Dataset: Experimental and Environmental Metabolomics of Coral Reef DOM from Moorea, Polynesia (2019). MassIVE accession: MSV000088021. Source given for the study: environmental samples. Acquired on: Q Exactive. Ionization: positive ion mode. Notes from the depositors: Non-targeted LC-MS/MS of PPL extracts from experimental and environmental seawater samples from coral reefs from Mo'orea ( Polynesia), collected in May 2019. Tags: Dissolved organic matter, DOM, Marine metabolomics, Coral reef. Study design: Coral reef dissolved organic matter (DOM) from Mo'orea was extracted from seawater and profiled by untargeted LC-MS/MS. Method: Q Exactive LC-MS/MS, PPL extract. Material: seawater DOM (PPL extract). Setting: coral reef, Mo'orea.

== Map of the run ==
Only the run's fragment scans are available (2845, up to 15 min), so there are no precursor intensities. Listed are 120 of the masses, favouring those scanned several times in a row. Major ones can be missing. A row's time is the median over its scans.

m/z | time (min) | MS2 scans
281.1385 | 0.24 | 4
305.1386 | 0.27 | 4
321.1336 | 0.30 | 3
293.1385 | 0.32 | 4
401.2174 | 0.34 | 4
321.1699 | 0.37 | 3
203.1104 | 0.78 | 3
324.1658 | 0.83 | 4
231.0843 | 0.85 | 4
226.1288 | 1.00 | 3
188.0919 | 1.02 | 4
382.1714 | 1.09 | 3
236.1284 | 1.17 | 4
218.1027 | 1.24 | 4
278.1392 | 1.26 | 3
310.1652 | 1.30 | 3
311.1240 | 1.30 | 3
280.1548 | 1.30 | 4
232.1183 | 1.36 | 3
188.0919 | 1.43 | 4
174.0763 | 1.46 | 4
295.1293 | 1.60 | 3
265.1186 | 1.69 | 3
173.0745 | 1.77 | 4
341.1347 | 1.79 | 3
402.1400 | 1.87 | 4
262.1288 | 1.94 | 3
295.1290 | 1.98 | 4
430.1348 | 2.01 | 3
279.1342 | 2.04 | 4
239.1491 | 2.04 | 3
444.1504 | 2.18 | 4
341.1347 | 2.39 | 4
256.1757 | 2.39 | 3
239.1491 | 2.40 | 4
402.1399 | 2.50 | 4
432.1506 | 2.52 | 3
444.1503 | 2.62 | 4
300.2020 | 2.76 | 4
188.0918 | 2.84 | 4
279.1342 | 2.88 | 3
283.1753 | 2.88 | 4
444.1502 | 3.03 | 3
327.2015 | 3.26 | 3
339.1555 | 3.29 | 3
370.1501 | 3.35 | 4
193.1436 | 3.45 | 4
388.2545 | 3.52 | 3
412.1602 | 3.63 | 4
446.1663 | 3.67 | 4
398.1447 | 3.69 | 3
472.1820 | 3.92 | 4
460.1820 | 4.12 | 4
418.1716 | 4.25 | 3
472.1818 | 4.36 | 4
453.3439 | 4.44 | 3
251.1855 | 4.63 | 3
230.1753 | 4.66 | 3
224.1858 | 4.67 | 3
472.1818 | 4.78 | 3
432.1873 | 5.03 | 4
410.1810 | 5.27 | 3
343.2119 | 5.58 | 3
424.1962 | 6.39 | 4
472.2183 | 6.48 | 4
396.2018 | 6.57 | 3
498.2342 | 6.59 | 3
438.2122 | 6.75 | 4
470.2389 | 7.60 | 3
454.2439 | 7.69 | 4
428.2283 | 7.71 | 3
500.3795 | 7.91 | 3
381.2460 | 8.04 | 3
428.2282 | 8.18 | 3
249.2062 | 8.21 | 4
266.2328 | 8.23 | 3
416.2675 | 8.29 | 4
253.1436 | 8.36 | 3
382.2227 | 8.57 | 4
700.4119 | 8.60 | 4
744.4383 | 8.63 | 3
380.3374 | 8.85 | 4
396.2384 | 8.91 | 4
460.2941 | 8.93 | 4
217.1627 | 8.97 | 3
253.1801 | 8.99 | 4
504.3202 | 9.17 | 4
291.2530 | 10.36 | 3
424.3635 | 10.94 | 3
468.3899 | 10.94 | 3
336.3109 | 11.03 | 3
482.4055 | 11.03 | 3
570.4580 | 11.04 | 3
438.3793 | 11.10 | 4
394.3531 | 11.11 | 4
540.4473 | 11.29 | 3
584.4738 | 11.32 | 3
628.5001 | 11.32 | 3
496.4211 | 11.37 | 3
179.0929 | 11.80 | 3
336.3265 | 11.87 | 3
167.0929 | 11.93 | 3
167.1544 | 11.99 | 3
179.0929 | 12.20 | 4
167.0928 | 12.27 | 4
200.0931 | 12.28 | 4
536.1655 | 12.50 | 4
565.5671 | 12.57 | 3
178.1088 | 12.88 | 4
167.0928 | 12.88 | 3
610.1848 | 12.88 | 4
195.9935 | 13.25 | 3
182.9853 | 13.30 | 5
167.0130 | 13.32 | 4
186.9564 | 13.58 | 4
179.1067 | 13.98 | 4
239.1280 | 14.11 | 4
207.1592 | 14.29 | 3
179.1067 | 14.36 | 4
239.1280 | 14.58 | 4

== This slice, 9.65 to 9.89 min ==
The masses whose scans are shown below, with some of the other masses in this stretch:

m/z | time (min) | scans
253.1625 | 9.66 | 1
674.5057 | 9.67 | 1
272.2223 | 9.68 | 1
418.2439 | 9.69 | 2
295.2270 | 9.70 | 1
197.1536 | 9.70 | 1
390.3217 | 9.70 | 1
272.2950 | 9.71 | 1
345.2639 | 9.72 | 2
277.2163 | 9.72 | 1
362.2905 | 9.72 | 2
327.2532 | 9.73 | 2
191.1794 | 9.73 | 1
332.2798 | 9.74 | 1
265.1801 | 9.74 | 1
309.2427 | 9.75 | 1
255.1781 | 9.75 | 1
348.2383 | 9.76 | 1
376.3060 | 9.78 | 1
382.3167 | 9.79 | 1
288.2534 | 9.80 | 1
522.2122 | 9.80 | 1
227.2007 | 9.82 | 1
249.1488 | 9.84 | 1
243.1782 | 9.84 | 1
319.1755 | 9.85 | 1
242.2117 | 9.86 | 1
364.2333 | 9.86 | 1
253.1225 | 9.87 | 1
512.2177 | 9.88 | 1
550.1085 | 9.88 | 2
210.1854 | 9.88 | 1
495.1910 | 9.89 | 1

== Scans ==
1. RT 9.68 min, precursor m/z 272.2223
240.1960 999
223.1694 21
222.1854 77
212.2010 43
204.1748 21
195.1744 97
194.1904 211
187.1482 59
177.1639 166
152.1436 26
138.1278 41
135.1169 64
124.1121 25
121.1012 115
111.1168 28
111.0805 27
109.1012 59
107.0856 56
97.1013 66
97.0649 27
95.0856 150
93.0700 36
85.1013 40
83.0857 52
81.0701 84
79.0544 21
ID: Ion formula C15H30NO3+; adduct and structure open.
Peak formulas, by exact mass: m/z 240.1960 C14H26NO2+ (loss of CH4O); m/z 222.1854 C14H24NO+; m/z 212.2010 C13H26NO+ (loss of C2H4O2); m/z 195.1744 C13H23O+ (loss of C2H7NO2); m/z 194.1904 C13H24N+ (loss of C2H6O3); m/z 187.1482 C14H19+; m/z 177.1639 C13H21+; m/z 138.1278 C9H16N+; m/z 135.1169 C10H15+; m/z 121.1012 C9H13+; m/z 109.1012 C8H13+; m/z 107.0856 C8H11+; m/z 97.1013 C7H13+; m/z 95.0856 C7H11+; m/z 83.0857 C6H11+; m/z 81.0701 C6H9+

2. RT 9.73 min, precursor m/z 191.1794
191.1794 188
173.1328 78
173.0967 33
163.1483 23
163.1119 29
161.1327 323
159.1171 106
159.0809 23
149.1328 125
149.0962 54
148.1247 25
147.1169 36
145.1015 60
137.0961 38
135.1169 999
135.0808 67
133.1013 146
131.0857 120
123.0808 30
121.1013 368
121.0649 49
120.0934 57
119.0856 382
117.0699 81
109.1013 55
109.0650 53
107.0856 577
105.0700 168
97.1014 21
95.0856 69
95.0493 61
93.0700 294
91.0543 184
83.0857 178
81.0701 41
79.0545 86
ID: Ion formula C14H23+; adduct and structure open. Possibly formed in the source.
Peak formulas, by exact mass: m/z 191.1794 precursor; m/z 161.1327 C12H17+ (loss of C2H6); m/z 149.1328 C11H17+ (loss of C3H6); m/z 135.1169 C10H15+ (loss of C4H8); m/z 133.1013 C10H13+ (loss of C4H10); m/z 121.1013 C9H13+ (loss of C5H10); m/z 119.0856 C9H11+ (loss of C5H12); m/z 109.1013 C8H13+ (loss of C6H10); m/z 107.0856 C8H11+ (loss of C6H12); m/z 105.0700 C8H9+ (loss of C6H14); m/z 95.0856 C7H11+ (loss of C7H12); m/z 93.0700 C7H9+ (loss of C7H14); m/z 91.0543 C7H7+; m/z 83.0857 C6H11+; m/z 81.0701 C6H9+; m/z 79.0545 C6H7+

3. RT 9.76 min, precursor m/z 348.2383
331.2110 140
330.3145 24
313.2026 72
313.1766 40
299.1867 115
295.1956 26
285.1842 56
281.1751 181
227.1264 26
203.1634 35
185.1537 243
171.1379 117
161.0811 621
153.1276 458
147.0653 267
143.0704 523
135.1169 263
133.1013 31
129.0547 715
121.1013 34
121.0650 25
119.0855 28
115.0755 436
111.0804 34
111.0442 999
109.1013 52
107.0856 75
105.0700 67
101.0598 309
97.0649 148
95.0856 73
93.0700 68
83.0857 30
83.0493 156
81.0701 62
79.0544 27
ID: Likely formula C17H30O6 ([M+NH4]+, ion C17H34NO6+). Class: Fatty Acyls.
Peak formulas, by exact mass: m/z 331.2110 C17H31O6+ (loss of NH3); m/z 281.1751 C16H25O4+; m/z 185.1537 C11H21O2+; m/z 171.1379 C10H19O2+; m/z 161.0811 C7H13O4+; m/z 153.1276 C10H17O+; m/z 147.0653 C6H11O4+; m/z 143.0704 C7H11O3+; m/z 135.1169 C10H15+; m/z 129.0547 C6H9O3+; m/z 115.0755 C6H11O2+; m/z 111.0442 C6H7O2+; m/z 109.1013 C8H13+; m/z 107.0856 C8H11+; m/z 105.0700 C8H9+; m/z 101.0598 C5H9O2+; m/z 97.0649 C6H9O+; m/z 95.0856 C7H11+; m/z 93.0700 C7H9+; m/z 83.0493 C5H7O+; m/z 81.0701 C6H9+

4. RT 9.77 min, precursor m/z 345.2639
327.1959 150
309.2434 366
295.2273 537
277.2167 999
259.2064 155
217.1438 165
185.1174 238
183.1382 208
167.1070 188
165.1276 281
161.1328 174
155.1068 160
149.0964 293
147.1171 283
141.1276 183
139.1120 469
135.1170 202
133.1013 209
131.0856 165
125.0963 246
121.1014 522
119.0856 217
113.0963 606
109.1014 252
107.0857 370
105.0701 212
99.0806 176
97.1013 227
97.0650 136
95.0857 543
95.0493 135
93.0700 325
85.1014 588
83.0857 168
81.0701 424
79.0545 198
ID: Tentatively the lipid FA 18:1;O3 methyl ester (C19H36O5, [M+H]+).
Peak formulas, by exact mass: m/z 309.2434 C19H33O3+ (loss of 2 H2O); m/z 295.2273 C18H31O3+; m/z 277.2167 C18H29O2+; m/z 259.2064 C18H27O+; m/z 217.1438 C11H21O4+; m/z 185.1174 C10H17O3+; m/z 183.1382 C11H19O2+; m/z 167.1070 C10H15O2+; m/z 165.1276 C11H17O+; m/z 161.1328 C12H17+; m/z 155.1068 C9H15O2+; m/z 149.0964 C10H13O+; m/z 147.1171 C11H15+; m/z 141.1276 C9H17O+; m/z 139.1120 C9H15O+; m/z 135.1170 C10H15+; m/z 133.1013 C10H13+; m/z 131.0856 C10H11+; m/z 125.0963 C8H13O+; m/z 121.1014 C9H13+; m/z 119.0856 C9H11+; m/z 113.0963 C7H13O+; m/z 109.1014 C8H13+; m/z 107.0857 C8H11+; m/z 105.0701 C8H9+; m/z 99.0806 C6H11O+; m/z 97.1013 C7H13+; m/z 97.0650 C6H9O+; m/z 95.0857 C7H11+; m/z 95.0493 C6H7O+; m/z 93.0700 C7H9+; m/z 85.1014 C6H13+; m/z 83.0857 C6H11+; m/z 81.0701 C6H9+; m/z 79.0545 C6H7+

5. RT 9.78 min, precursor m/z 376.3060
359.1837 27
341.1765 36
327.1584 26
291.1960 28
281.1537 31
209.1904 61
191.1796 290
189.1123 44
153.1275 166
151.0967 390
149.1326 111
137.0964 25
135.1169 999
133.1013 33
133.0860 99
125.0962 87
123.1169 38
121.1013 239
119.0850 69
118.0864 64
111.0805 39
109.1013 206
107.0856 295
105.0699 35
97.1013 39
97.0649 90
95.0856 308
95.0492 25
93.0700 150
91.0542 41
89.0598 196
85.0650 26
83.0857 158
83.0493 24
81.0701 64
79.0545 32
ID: Likely formula C20H38O5 ([M+NH4]+, ion C20H42NO5+).
Peak formulas, by exact mass: m/z 191.1796 C14H23+; m/z 189.1123 C9H17O4+; m/z 153.1275 C10H17O+; m/z 151.0967 C6H15O4+; m/z 149.1326 C11H17+; m/z 135.1169 C10H15+; m/z 125.0962 C8H13O+; m/z 121.1013 C9H13+; m/z 119.0850 C9H11+; m/z 109.1013 C8H13+; m/z 107.0856 C8H11+; m/z 97.0649 C6H9O+; m/z 95.0856 C7H11+; m/z 93.0700 C7H9+; m/z 91.0542 C7H7+; m/z 83.0857 C6H11+; m/z 81.0701 C6H9+

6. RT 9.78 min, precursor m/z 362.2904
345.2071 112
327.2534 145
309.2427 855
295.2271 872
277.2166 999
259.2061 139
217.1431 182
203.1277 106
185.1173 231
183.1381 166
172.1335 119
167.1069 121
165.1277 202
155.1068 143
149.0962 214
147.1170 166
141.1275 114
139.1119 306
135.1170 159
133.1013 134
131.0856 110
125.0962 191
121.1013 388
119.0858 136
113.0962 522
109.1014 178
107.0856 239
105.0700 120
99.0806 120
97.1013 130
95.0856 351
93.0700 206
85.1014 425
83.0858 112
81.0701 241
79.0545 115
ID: Comes out with scan 4, and the two masses fit one molecule, C19H36O5, as [M+H]+ there and [M+NH4]+ here. Tentatively the lipid FA 18:1;O3 methyl ester (C19H36O5, [M+NH4]+).
Peak formulas, by exact mass: m/z 327.2534 C19H35O4+ (loss of H2O + NH3); m/z 309.2427 C19H33O3+ (loss of 2 H2O + NH3); m/z 295.2271 C18H31O3+; m/z 277.2166 C18H29O2+; m/z 259.2061 C18H27O+; m/z 217.1431 C11H21O4+; m/z 203.1277 C10H19O4+; m/z 185.1173 C10H17O3+; m/z 183.1381 C11H19O2+; m/z 172.1335 C9H18NO2+; m/z 167.1069 C10H15O2+; m/z 165.1277 C11H17O+; m/z 155.1068 C9H15O2+; m/z 149.0962 C10H13O+; m/z 147.1170 C11H15+; m/z 141.1275 C9H17O+; m/z 139.1119 C9H15O+; m/z 135.1170 C10H15+; m/z 133.1013 C10H13+; m/z 131.0856 C10H11+; m/z 125.0962 C8H13O+; m/z 121.1013 C9H13+; m/z 119.0858 C9H11+; m/z 113.0962 C7H13O+; m/z 109.1014 C8H13+; m/z 107.0856 C8H11+; m/z 105.0700 C8H9+; m/z 99.0806 C6H11O+; m/z 97.1013 C7H13+; m/z 95.0856 C7H11+; m/z 93.0700 C7H9+; m/z 85.1014 C6H13+; m/z 83.0858 C6H11+; m/z 81.0701 C6H9+; m/z 79.0545 C6H7+

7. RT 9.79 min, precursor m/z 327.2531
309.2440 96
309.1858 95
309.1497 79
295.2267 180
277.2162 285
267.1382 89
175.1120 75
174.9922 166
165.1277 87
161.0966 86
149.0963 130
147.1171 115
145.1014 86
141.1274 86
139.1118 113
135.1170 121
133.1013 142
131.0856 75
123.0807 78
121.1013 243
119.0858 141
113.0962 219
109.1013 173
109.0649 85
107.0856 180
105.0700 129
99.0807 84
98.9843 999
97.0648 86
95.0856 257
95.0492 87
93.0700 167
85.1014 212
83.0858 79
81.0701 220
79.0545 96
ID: Comes out with scan 4, and the two masses fit one molecule, C19H36O5, as [M+H]+ there and [M+H-H2O]+ here. So this ion is probably C19H35O4+.
Peak formulas, by exact mass: m/z 295.2267 C18H31O3+ (loss of CH4O); m/z 277.2162 C18H29O2+; m/z 175.1120 C12H15O+; m/z 165.1277 C11H17O+; m/z 161.0966 C11H13O+; m/z 149.0963 C10H13O+; m/z 147.1171 C11H15+; m/z 145.1014 C11H13+; m/z 141.1274 C9H17O+; m/z 139.1118 C9H15O+; m/z 135.1170 C10H15+; m/z 133.1013 C10H13+; m/z 131.0856 C10H11+; m/z 123.0807 C8H11O+; m/z 121.1013 C9H13+; m/z 119.0858 C9H11+; m/z 113.0962 C7H13O+; m/z 109.1013 C8H13+; m/z 109.0649 C7H9O+; m/z 107.0856 C8H11+; m/z 105.0700 C8H9+; m/z 99.0807 C6H11O+; m/z 97.0648 C6H9O+; m/z 95.0856 C7H11+; m/z 95.0492 C6H7O+; m/z 93.0700 C7H9+; m/z 85.1014 C6H13+; m/z 83.0858 C6H11+; m/z 81.0701 C6H9+; m/z 79.0545 C6H7+

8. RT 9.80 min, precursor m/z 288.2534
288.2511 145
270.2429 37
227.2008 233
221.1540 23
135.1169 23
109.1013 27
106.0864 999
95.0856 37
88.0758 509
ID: C16H33NO3, seen as [M+H]+. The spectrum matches Lauryl diethanolamide, C(CCCCCCCCCC)C(=O)N(CCO)CCO (MSI level 2). Chain isomers are possible. (Lipids and lipid-like molecules / Fatty Acyls).
Peak formulas, by exact mass: m/z 288.2511 precursor; m/z 270.2429 C16H32NO2+ (loss of H2O); m/z 227.2008 C14H27O2+ (loss of C2H7NO); m/z 109.1013 C8H13+; m/z 106.0864 C4H12NO2+; m/z 95.0856 C7H11+; m/z 88.0758 C4H10NO+

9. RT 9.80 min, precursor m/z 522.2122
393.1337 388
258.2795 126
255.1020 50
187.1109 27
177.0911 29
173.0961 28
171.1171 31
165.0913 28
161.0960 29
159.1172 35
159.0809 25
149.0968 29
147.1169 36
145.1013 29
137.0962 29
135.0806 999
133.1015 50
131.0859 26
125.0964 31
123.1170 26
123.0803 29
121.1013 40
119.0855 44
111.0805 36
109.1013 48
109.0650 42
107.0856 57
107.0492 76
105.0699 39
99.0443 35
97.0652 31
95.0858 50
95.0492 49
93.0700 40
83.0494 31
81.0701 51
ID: Tentative composition C29H32NO8+. A better scan would help confirm this.
Peak formulas, by exact mass: m/z 393.1337 C23H21O6+; m/z 255.1020 C16H15O3+; m/z 135.0806 C9H11O+; m/z 133.1015 C10H13+; m/z 121.1013 C9H13+; m/z 119.0855 C9H11+; m/z 109.1013 C8H13+; m/z 109.0650 C7H9O+; m/z 107.0856 C8H11+; m/z 107.0492 C7H7O+; m/z 95.0858 C7H11+; m/z 95.0492 C6H7O+; m/z 93.0700 C7H9+; m/z 81.0701 C6H9+

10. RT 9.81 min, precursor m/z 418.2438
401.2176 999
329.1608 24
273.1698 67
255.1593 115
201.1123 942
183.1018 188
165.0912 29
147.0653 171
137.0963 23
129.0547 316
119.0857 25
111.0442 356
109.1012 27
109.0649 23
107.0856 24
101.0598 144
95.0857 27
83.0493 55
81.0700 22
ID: Ion formula C20H36NO8+; adduct and structure open.
Peak formulas, by exact mass: m/z 401.2176 C20H33O8+ (loss of NH3); m/z 273.1698 C14H25O5+; m/z 255.1593 C14H23O4+; m/z 201.1123 C10H17O4+; m/z 183.1018 C10H15O3+; m/z 147.0653 C6H11O4+; m/z 129.0547 C6H9O3+; m/z 111.0442 C6H7O2+; m/z 101.0598 C5H9O2+; m/z 83.0493 C5H7O+

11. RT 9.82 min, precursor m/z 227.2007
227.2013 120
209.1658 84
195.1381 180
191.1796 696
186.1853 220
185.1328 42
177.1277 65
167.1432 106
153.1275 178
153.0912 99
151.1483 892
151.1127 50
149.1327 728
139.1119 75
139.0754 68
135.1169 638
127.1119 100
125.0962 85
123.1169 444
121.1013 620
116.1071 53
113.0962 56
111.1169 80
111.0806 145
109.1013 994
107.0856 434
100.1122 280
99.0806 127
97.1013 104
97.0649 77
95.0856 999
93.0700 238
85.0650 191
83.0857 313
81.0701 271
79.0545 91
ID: Ion formula C14H27O2+; adduct and structure open.
Peak formulas, by exact mass: m/z 227.2013 precursor; m/z 191.1796 C14H23+ (loss of 2 H2O); m/z 167.1432 C11H19O+ (loss of C3H8O); m/z 153.1275 C10H17O+ (loss of C4H10O); m/z 151.1483 C11H19+ (loss of C3H8O2); m/z 149.1327 C11H17+; m/z 139.1119 C9H15O+ (loss of C5H12O); m/z 127.1119 C8H15O+; m/z 125.0962 C8H13O+; m/z 123.1169 C9H15+; m/z 121.1013 C9H13+; m/z 113.0962 C7H13O+; m/z 111.1169 C8H15+; m/z 111.0806 C7H11O+; m/z 109.1013 C8H13+; m/z 107.0856 C8H11+; m/z 99.0806 C6H11O+; m/z 97.1013 C7H13+; m/z 97.0649 C6H9O+; m/z 95.0856 C7H11+; m/z 93.0700 C7H9+; m/z 85.0650 C5H9O+; m/z 83.0857 C6H11+; m/z 81.0701 C6H9+; m/z 79.0545 C6H7+

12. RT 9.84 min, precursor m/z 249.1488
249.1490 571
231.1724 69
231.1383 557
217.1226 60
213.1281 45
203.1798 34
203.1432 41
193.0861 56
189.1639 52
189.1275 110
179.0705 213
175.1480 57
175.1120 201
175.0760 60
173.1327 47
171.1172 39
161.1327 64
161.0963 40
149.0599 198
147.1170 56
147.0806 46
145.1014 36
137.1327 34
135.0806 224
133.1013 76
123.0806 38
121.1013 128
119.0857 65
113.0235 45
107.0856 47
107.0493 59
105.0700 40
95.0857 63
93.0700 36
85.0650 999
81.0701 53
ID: Likely formula C15H20O3 ([M+H]+, ion C15H21O3+).
Peak formulas, by exact mass: m/z 249.1490 precursor; m/z 231.1383 C15H19O2+ (loss of H2O); m/z 217.1226 C14H17O2+ (loss of CH4O); m/z 213.1281 C15H17O+ (loss of 2 H2O); m/z 203.1432 C14H19O+ (loss of CH2O2); m/z 193.0861 C11H13O3+ (loss of C4H8); m/z 189.1275 C13H17O+ (loss of C2H4O2); m/z 179.0705 C10H11O3+ (loss of C5H10); m/z 175.1480 C13H19+ (loss of C2H2O3); m/z 175.1120 C12H15O+ (loss of C3H6O2); m/z 175.0760 C11H11O2+ (loss of C4H10O); m/z 173.1327 C13H17+ (loss of C2H4O3); m/z 161.1327 C12H17+ (loss of C3H4O3); m/z 149.0599 C9H9O2+; m/z 147.1170 C11H15+; m/z 147.0806 C10H11O+; m/z 135.0806 C9H11O+; m/z 133.1013 C10H13+; m/z 121.1013 C9H13+; m/z 119.0857 C9H11+; m/z 113.0235 C5H5O3+; m/z 107.0856 C8H11+; m/z 107.0493 C7H7O+; m/z 105.0700 C8H9+; m/z 95.0857 C7H11+; m/z 85.0650 C5H9O+; m/z 81.0701 C6H9+

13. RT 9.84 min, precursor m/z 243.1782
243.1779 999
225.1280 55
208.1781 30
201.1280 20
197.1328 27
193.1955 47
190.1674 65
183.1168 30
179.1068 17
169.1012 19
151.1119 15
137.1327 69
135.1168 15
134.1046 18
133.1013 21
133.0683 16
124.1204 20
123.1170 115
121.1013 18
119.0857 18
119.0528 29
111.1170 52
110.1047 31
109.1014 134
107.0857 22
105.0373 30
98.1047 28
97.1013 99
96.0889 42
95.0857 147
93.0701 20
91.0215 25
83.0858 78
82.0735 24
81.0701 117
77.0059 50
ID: Likely formula C14H26OS ([M+H]+, ion C14H27OS+).
Peak formulas, by exact mass: m/z 243.1779 precursor; m/z 193.1955 C14H25+ (loss of H2OS); m/z 151.1119 C10H15O+; m/z 137.1327 C10H17+; m/z 135.1168 C10H15+; m/z 133.1013 C10H13+; m/z 133.0683 C6H13OS+; m/z 123.1170 C9H15+; m/z 121.1013 C9H13+; m/z 119.0857 C9H11+; m/z 119.0528 C5H11OS+; m/z 111.1170 C8H15+; m/z 109.1014 C8H13+; m/z 107.0857 C8H11+; m/z 105.0373 C4H9OS+; m/z 97.1013 C7H13+; m/z 95.0857 C7H11+; m/z 93.0701 C7H9+; m/z 91.0215 C3H7OS+; m/z 83.0858 C6H11+; m/z 81.0701 C6H9+; m/z 77.0059 C2H5OS+

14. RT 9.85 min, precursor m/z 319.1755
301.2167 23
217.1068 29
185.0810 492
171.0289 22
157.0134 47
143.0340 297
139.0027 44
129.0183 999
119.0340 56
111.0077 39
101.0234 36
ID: Likely formula C15H26O7 ([M+H]+, ion C15H27O7+). Class: Carboxylic acids and derivatives.
Candidates for C15H26O7 [M+H]+, with the chance of each: CCCCOC(=O)CC(O)(CC(=O)OCCCC)C(=O)OC (in silico): 0.12; CCCCOC(=O)CC(O)(CC(=O)OC)C(=O)OCCCC (in silico): 0.07; CCCCOC(CC(=O)OC)(CC(=O)OCCC)C(=O)OC: 0.03; none of these: 0.78
Peak formulas, by exact mass: m/z 185.0810 C9H13O4+; m/z 157.0134 C6H5O5+; m/z 143.0340 C6H7O4+; m/z 129.0183 C5H5O4+; m/z 119.0340 C4H7O4+

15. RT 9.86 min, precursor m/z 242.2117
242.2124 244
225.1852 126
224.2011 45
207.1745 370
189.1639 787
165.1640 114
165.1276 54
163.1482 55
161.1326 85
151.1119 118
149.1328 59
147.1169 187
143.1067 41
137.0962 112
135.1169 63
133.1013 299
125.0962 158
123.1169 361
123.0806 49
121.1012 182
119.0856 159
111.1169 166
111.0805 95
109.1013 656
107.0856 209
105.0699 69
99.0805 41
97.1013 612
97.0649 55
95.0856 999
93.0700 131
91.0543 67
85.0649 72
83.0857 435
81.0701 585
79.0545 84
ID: Ion formula C14H28NO2+; adduct and structure open.
Peak formulas, by exact mass: m/z 242.2124 precursor; m/z 225.1852 C14H25O2+ (loss of NH3); m/z 224.2011 C14H26NO+ (loss of H2O); m/z 207.1745 C14H23O+ (loss of H2O + NH3); m/z 189.1639 C14H21+ (loss of 2 H2O + NH3); m/z 165.1640 C12H21+ (loss of C2H7NO2); m/z 165.1276 C11H17O+; m/z 163.1482 C12H19+; m/z 161.1326 C12H17+; m/z 149.1328 C11H17+; m/z 147.1169 C11H15+; m/z 143.1067 C8H15O2+ (loss of C6H13N); m/z 133.1013 C10H13+; m/z 125.0962 C8H13O+; m/z 123.1169 C9H15+; m/z 123.0806 C8H11O+; m/z 121.1012 C9H13+; m/z 119.0856 C9H11+; m/z 111.1169 C8H15+; m/z 111.0805 C7H11O+; m/z 109.1013 C8H13+; m/z 107.0856 C8H11+; m/z 105.0699 C8H9+; m/z 99.0805 C6H11O+; m/z 97.1013 C7H13+; m/z 97.0649 C6H9O+; m/z 95.0856 C7H11+; m/z 93.0700 C7H9+; m/z 91.0543 C7H7+; m/z 85.0649 C5H9O+; m/z 83.0857 C6H11+; m/z 81.0701 C6H9+; m/z 79.0545 C6H7+

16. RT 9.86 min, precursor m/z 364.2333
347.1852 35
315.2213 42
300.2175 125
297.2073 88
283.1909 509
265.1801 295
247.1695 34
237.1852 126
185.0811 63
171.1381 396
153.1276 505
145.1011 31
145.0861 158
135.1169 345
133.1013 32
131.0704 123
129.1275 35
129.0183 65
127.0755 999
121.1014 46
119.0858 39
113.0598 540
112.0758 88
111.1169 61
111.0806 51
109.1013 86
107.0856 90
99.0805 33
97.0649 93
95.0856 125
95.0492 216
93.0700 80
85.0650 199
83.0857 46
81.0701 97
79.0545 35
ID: Ion formula C17H34NO7+; adduct and structure open.
Peak formulas, by exact mass: m/z 300.2175 C16H30NO4+ (loss of CH2O2 + H2O); m/z 283.1909 C16H27O4+; m/z 265.1801 C16H25O3+; m/z 237.1852 C15H25O2+; m/z 185.0811 C9H13O4+; m/z 171.1381 C10H19O2+; m/z 153.1276 C10H17O+; m/z 145.0861 C7H13O3+; m/z 135.1169 C10H15+; m/z 131.0704 C6H11O3+; m/z 129.0183 C5H5O4+; m/z 127.0755 C7H11O2+; m/z 121.1014 C9H13+; m/z 113.0598 C6H9O2+; m/z 111.1169 C8H15+; m/z 111.0806 C7H11O+; m/z 109.1013 C8H13+; m/z 107.0856 C8H11+; m/z 97.0649 C6H9O+; m/z 95.0856 C7H11+; m/z 95.0492 C6H7O+; m/z 93.0700 C7H9+; m/z 85.0650 C5H9O+; m/z 83.0857 C6H11+; m/z 81.0701 C6H9+

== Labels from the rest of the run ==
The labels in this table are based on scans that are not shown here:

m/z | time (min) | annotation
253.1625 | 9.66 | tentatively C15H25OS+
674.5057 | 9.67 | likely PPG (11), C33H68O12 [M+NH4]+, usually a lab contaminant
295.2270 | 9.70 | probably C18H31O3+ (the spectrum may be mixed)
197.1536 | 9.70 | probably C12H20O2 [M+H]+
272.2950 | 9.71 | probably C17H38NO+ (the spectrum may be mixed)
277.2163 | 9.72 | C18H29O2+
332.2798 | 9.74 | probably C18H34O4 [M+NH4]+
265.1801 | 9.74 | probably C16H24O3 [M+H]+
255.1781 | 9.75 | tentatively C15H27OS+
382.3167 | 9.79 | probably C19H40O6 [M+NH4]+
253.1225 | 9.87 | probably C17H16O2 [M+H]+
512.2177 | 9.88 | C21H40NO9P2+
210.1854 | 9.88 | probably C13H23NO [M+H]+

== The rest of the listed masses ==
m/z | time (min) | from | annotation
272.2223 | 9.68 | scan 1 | C15H30NO3+
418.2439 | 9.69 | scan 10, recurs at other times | C20H36NO8+ (perhaps background, or a peak's tail)
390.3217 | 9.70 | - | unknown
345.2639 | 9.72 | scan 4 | tentatively FA 18:1;O3 methyl ester, C19H36O5 [M+H]+
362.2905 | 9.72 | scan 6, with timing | probably [M+NH4]+ of the molecule that gives 345.2639 (tentatively FA 18:1;O3 methyl ester)
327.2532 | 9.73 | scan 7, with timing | probably [M+H-H2O]+ of the molecule that gives 345.2639 (tentatively FA 18:1;O3 methyl ester)
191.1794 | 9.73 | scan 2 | C14H23+
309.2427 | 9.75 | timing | probably [M+H-2H2O]+ of the molecule that gives 345.2639 (tentatively FA 18:1;O3 methyl ester)
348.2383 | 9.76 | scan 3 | probably C17H30O6 [M+NH4]+
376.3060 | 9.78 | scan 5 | probably C20H38O5 [M+NH4]+
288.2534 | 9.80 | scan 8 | putatively Lauryl diethanolamide or an isomer, C16H33NO3 [M+H]+, usually a lab contaminant
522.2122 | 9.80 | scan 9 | tentatively C29H32NO8+
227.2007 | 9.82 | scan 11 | C14H27O2+
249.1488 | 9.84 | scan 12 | probably C15H20O3 [M+H]+
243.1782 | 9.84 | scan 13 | probably C14H26OS [M+H]+
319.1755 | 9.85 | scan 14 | probably C15H26O7 [M+H]+
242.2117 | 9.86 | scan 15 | C14H28NO2+
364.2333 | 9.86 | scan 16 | C17H34NO7+
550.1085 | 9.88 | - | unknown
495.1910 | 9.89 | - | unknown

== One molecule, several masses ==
- At 9.72 min, 4 masses probably come from one molecule, tentatively FA 18:1;O3 methyl ester (C19H36O5): 345.2639 [M+H]+, 362.2905 [M+NH4]+, 327.2532 [M+H-H2O]+ and 309.2427 [M+H-2H2O]+.